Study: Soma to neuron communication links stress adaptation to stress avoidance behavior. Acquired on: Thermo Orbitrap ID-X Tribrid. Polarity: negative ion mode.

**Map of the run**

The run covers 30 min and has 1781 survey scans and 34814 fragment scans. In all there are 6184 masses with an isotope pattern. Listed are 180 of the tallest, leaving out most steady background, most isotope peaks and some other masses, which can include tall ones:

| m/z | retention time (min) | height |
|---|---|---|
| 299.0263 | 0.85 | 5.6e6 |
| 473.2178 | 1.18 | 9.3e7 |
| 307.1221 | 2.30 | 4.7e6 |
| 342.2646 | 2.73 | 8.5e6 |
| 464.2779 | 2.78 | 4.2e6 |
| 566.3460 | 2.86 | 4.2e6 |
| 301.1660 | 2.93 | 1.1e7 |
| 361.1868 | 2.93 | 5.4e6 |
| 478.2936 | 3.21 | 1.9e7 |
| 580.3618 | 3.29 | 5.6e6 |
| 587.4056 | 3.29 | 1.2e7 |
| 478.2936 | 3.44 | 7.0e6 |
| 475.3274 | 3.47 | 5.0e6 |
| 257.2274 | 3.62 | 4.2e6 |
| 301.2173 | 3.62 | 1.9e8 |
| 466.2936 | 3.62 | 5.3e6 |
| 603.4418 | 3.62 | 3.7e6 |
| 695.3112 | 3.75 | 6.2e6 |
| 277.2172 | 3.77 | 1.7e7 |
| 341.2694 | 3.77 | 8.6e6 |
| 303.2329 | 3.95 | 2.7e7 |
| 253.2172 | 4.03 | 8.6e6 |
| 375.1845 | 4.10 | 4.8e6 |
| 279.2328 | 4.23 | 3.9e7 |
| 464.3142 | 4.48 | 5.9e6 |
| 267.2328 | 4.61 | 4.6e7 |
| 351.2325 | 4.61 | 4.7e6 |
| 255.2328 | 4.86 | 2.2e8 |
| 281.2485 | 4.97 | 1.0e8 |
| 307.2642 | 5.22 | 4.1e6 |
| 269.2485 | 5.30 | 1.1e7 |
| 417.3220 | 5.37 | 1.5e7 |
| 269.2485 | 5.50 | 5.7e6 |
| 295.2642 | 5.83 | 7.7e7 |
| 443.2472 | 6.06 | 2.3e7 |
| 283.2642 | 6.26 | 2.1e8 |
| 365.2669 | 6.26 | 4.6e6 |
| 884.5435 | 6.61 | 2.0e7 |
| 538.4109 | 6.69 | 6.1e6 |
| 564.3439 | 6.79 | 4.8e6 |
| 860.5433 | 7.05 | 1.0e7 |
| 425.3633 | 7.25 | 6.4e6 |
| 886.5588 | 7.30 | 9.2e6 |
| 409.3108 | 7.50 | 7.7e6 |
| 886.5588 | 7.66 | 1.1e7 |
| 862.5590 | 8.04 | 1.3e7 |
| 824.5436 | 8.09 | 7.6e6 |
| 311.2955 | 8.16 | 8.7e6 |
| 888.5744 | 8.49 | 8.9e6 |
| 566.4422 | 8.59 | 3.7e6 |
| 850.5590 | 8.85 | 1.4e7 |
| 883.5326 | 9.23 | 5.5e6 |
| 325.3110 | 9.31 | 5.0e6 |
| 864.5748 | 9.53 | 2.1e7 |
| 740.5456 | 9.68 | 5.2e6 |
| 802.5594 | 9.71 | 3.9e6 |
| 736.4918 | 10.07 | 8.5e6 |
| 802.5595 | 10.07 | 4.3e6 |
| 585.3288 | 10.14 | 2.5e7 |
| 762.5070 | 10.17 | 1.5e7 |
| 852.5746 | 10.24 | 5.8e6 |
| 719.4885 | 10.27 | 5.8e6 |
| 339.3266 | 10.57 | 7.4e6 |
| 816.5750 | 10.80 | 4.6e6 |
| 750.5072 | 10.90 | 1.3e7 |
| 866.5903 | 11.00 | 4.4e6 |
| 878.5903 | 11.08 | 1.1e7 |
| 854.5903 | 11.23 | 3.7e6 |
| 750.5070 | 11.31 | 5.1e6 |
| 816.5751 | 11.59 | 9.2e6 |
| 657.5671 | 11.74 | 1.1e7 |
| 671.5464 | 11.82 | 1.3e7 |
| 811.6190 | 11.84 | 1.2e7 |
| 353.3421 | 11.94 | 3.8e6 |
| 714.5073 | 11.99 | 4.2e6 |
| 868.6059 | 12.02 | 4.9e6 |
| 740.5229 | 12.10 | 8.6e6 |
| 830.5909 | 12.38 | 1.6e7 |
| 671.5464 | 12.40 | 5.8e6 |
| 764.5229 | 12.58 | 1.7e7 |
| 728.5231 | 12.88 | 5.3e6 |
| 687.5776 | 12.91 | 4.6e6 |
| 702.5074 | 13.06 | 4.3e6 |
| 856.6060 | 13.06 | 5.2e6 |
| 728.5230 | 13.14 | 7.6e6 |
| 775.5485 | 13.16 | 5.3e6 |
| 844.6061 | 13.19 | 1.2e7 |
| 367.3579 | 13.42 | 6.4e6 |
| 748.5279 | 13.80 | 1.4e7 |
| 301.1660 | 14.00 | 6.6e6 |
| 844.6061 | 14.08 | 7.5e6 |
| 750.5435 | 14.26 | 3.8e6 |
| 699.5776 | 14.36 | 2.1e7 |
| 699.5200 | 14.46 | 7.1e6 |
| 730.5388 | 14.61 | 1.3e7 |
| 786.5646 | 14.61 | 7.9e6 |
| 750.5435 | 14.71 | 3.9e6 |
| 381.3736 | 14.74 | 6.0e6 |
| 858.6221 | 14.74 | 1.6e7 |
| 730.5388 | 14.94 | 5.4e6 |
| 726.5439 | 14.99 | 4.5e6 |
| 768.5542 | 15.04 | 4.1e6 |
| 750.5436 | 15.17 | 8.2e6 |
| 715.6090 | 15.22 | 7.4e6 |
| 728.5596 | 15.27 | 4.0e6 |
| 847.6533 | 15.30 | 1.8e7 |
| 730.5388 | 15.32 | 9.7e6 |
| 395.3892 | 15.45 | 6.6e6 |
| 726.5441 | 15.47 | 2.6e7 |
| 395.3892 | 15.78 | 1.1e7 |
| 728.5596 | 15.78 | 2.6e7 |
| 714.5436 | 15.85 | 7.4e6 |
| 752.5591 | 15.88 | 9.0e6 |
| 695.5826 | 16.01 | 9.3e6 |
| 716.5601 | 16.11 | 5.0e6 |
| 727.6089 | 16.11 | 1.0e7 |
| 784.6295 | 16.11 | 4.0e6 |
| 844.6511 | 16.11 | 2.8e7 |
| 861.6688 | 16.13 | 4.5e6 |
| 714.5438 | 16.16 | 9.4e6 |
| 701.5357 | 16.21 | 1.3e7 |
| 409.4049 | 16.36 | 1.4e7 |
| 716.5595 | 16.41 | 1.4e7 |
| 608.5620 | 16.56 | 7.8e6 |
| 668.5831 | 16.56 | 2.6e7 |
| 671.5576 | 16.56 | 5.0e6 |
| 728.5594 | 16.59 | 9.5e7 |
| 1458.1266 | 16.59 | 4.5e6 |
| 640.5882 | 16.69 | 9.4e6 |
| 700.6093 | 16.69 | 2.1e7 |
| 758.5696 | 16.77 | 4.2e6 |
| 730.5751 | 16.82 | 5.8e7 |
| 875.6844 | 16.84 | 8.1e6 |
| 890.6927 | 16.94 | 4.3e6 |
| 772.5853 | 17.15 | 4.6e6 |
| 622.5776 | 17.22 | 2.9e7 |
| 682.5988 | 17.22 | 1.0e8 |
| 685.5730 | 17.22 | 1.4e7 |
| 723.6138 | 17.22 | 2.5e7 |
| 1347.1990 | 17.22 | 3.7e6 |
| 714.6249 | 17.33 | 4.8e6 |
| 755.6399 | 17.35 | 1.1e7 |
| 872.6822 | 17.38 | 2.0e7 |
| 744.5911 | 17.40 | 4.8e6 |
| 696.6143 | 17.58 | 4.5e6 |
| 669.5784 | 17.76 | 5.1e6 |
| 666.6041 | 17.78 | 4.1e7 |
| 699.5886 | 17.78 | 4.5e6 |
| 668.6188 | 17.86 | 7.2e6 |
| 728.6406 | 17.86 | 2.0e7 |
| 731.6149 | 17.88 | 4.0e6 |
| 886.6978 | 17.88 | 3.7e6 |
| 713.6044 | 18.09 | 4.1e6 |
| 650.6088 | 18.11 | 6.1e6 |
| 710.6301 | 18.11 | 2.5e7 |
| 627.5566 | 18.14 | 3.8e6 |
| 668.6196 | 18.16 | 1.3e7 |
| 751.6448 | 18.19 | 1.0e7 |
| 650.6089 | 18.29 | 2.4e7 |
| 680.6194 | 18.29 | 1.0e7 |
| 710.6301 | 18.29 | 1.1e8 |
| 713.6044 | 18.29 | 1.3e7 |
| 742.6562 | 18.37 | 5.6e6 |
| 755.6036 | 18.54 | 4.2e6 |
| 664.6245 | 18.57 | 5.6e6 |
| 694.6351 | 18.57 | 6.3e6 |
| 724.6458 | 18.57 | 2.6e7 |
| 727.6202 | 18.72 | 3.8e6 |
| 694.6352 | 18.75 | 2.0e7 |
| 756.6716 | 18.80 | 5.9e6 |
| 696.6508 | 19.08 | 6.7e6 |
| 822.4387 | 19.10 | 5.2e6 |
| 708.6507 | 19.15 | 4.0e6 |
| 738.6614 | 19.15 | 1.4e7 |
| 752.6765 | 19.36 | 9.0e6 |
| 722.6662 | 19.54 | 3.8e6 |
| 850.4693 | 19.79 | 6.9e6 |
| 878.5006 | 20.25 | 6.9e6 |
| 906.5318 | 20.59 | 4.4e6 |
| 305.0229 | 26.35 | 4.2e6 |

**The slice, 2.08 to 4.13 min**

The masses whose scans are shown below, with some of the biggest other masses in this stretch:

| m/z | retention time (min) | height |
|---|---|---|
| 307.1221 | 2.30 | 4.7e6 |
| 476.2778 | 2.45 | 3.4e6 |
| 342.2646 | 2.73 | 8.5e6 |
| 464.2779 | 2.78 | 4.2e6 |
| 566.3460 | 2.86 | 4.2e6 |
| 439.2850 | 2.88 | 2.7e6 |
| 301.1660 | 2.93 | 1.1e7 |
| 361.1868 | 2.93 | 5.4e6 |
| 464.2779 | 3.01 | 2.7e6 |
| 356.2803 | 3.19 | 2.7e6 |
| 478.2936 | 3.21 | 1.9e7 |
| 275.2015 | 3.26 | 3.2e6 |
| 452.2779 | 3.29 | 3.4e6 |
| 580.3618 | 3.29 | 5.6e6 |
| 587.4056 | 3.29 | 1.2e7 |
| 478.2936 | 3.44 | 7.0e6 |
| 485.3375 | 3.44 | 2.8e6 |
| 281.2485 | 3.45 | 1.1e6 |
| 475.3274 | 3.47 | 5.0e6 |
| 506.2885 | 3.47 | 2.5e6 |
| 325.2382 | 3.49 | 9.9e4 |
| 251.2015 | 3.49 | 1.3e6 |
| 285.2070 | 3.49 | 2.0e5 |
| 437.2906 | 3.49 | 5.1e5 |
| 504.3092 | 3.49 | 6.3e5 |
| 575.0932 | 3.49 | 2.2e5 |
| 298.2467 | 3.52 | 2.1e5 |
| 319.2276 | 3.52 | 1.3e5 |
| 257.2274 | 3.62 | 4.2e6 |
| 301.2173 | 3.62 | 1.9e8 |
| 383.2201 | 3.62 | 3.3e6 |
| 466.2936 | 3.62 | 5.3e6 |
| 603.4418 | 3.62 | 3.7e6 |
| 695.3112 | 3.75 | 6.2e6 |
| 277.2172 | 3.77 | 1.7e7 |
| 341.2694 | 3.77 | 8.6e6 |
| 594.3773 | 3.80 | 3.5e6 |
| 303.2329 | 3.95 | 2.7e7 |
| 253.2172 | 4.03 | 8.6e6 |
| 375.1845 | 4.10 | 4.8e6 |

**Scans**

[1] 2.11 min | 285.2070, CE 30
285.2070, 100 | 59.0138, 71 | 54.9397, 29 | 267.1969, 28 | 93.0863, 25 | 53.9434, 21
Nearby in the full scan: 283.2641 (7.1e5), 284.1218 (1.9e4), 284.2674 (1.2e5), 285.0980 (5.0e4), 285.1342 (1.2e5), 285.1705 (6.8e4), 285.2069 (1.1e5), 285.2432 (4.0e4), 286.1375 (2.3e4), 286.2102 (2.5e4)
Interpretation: Ion C16H29O4-, likely [M-H]- of C16H30O4; structure open. Estimated probability 0.70. The spectrum may be mixed.
Assigned peaks: 59.0138 C2H3O2-; 267.1969 C16H27O3- (loss of H2O); 285.2070 C16H29O4- (precursor)

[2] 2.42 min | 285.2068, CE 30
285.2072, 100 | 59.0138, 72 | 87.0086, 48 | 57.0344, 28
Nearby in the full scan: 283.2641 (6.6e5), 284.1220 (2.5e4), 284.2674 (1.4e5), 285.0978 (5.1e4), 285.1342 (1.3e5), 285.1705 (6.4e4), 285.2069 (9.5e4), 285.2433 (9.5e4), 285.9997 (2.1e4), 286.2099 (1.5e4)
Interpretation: Ion formula C16H29O4-; adduct and structure open. Estimated probability 0.98.
Assigned peaks: 57.0344 C3H5O-; 59.0138 C2H3O2-; 87.0086 C3H3O3-; 285.2072 C16H29O4- (precursor)

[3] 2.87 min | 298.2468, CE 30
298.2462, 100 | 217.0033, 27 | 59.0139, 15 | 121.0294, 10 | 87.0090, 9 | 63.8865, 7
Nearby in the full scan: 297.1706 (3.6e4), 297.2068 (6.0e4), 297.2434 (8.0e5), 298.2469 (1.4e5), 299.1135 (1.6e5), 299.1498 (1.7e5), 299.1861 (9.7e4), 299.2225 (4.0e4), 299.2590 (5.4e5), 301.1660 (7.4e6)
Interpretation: Ion formula C18H33O3-; adduct and structure open. The selected precursor is its M+1 isotope peak.

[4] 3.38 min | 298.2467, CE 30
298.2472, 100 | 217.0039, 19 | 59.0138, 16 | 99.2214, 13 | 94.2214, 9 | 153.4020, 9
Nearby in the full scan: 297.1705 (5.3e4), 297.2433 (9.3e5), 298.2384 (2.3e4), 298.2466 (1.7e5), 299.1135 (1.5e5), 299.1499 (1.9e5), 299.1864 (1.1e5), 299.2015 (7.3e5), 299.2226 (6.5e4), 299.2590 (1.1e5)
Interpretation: Ion formula C18H33O3-; adduct and structure open. The selected precursor is its M+1 isotope peak.

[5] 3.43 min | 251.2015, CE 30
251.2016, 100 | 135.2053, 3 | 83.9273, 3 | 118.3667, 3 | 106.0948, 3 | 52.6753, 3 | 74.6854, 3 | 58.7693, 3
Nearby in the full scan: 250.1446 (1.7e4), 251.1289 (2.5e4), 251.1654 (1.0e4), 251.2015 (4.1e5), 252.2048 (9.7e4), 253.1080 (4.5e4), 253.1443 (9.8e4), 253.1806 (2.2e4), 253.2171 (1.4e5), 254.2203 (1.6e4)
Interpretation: Ion formula C16H27O2-; adduct and structure open. A better scan would help confirm this.

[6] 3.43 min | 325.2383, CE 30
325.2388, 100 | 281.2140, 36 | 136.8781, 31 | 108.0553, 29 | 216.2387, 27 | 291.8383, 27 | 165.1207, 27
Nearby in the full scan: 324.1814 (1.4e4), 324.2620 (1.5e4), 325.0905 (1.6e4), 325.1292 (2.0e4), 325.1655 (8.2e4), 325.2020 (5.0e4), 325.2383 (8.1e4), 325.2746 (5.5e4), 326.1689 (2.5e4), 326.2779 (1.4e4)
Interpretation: Ion formula C19H33O4-; adduct and structure open. A better scan would help confirm this. The spectrum may be mixed.

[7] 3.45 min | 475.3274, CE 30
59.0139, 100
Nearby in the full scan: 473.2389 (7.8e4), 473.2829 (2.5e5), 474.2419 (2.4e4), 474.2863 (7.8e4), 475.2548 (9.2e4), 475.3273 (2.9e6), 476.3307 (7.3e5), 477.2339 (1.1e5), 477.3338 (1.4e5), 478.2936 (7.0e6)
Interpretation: Ion formula probably C25H47O8-. A better scan would help confirm this. Estimated probability 0.82.
Assigned peaks: 59.0139 C2H3O2-

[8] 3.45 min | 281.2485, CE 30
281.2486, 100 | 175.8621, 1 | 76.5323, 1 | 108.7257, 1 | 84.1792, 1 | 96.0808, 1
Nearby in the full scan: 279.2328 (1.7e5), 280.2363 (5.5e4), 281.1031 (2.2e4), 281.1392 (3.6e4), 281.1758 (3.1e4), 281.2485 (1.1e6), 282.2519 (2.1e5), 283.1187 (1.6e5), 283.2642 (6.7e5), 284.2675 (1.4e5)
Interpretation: Ion formula probably C18H33O2-. A better scan would help confirm this.

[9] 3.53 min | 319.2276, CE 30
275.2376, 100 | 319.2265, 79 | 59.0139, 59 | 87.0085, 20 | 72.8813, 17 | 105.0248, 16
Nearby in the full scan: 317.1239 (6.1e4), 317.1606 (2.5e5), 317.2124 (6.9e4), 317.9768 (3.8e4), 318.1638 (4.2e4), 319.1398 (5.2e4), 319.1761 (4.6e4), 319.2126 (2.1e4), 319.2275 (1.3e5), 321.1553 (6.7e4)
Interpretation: Ion C20H31O3-, likely [M-H]- of C20H32O3; structure open. Estimated probability 0.94.
Assigned peaks: 59.0139 C2H3O2-; 87.0085 C3H3O3-; 275.2376 C19H31O- (loss of CO2); 319.2265 C20H31O3- (precursor)

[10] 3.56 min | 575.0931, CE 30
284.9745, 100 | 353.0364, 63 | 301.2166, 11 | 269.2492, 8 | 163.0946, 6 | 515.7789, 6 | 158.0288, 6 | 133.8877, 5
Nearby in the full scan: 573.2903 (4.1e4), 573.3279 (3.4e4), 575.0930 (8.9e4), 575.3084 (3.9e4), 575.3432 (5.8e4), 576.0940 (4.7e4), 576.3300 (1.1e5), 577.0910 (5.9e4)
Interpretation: No confident formula. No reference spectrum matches. The spectrum may be mixed.

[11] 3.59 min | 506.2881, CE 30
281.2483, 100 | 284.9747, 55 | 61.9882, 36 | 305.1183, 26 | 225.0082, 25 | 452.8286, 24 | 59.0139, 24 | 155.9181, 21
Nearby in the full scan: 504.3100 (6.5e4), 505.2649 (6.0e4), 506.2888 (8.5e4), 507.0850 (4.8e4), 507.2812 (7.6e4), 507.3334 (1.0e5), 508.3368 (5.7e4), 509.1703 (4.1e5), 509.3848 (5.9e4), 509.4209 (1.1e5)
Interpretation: Ion formula C24H45NO8P-; adduct and structure open. Estimated probability 0.97. Likely class: Glycerophospholipids. A better scan would help confirm this.
Assigned peaks: 59.0139 C2H3O2-; 281.2483 C18H33O2-

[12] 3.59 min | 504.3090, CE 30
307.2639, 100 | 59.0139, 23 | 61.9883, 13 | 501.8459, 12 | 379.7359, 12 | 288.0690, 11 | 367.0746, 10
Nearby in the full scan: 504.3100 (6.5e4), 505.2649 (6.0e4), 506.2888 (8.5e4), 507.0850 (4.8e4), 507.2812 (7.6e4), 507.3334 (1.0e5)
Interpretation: Ion formula probably C25H47NO7P-. Estimated probability 0.59. Likely class: Glycerophospholipids.
Assigned peaks: 59.0139 C2H3O2-; 307.2639 C20H35O2-

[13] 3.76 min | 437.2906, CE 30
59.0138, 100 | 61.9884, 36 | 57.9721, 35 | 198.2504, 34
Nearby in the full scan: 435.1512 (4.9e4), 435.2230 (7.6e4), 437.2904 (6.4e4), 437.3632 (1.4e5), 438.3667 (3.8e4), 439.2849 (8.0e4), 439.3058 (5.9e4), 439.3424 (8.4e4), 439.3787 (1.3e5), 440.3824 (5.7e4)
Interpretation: Ion formula probably C25H41O6-. The spectrum may be mixed.

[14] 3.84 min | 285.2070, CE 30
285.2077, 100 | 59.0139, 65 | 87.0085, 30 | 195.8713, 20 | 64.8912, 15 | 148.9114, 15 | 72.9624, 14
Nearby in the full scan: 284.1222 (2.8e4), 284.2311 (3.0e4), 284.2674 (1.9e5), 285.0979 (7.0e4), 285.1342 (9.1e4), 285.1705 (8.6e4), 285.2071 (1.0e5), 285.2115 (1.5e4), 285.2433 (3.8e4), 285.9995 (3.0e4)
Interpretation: Ion formula probably C16H29O4-. Estimated probability 0.83. The spectrum may be mixed.
Assigned peaks: 59.0139 C2H3O2-; 87.0085 C3H3O3-; 285.2077 C16H29O4- (precursor)

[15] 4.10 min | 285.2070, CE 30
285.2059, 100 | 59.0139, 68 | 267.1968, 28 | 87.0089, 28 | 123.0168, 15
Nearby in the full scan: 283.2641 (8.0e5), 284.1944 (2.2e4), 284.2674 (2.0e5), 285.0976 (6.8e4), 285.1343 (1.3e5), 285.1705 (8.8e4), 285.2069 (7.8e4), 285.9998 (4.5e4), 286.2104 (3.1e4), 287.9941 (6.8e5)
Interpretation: Ion formula C16H29O4-; adduct and structure open. Estimated probability 1.00.
Assigned peaks: 59.0139 C2H3O2-; 87.0089 C3H3O3-; 267.1968 C16H27O3- (loss of H2O); 285.2059 C16H29O4- (precursor)

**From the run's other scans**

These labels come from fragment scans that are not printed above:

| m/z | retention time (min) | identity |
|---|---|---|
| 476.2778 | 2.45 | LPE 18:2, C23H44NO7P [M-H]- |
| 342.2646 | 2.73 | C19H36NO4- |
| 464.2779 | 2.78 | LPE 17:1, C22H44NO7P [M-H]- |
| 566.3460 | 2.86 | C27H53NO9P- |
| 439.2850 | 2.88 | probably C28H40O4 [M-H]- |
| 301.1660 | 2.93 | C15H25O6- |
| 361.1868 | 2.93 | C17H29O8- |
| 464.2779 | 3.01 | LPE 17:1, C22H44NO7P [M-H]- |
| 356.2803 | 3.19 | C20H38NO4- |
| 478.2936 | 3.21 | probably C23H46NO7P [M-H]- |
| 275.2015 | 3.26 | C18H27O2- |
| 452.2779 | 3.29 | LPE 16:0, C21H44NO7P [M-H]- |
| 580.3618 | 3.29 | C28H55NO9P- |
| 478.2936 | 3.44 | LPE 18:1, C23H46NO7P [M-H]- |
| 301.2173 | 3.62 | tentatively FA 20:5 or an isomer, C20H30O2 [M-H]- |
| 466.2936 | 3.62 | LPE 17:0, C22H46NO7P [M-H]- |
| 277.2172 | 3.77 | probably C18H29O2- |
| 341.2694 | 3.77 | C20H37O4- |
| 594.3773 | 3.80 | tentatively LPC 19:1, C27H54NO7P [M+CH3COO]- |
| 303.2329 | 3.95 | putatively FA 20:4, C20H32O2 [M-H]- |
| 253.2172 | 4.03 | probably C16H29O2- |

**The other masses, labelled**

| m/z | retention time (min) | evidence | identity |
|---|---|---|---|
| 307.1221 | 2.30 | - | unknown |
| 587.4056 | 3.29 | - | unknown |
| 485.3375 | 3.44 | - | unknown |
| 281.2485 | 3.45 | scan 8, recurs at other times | tentatively C18H33O2- (perhaps background, or a peak's tail) |
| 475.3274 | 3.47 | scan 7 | tentatively C25H47O8- |
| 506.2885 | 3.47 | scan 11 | probably C24H45NO8P- |
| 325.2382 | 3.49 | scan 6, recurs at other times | probably C19H33O4- (the spectrum may be mixed) (perhaps background, or a peak's tail) |
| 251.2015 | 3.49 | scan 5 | probably C16H27O2- |
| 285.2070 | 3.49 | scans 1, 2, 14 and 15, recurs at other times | probably C16H30O4 [M-H]- (the spectrum may be mixed) (perhaps background, or a peak's tail) |
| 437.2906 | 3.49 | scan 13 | tentatively C25H41O6- (the spectrum may be mixed) |
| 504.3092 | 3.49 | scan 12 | tentatively C25H47NO7P- |
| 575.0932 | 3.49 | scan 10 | unknown |
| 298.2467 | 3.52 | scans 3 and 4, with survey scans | probably an isotope peak of 297.2434 |
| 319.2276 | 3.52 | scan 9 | probably C20H32O3 [M-H]- |
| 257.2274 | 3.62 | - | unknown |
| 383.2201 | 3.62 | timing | probably [M-H+CH3COONa]- of the molecule that gives 301.2173 (tentatively FA 20:5 or an isomer) |
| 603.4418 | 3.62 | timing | probably [2M-H]- of the molecule that gives 301.2173 (tentatively FA 20:5 or an isomer) |
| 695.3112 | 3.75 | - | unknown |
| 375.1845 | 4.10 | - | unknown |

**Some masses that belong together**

- At 3.62 min, 3 masses probably come from one molecule, tentatively FA 20:5 or an isomer (C20H30O2): 301.2173 [M-H]-, 383.2201 [M-H+CH3COONa]- and 603.4418 [2M-H]-.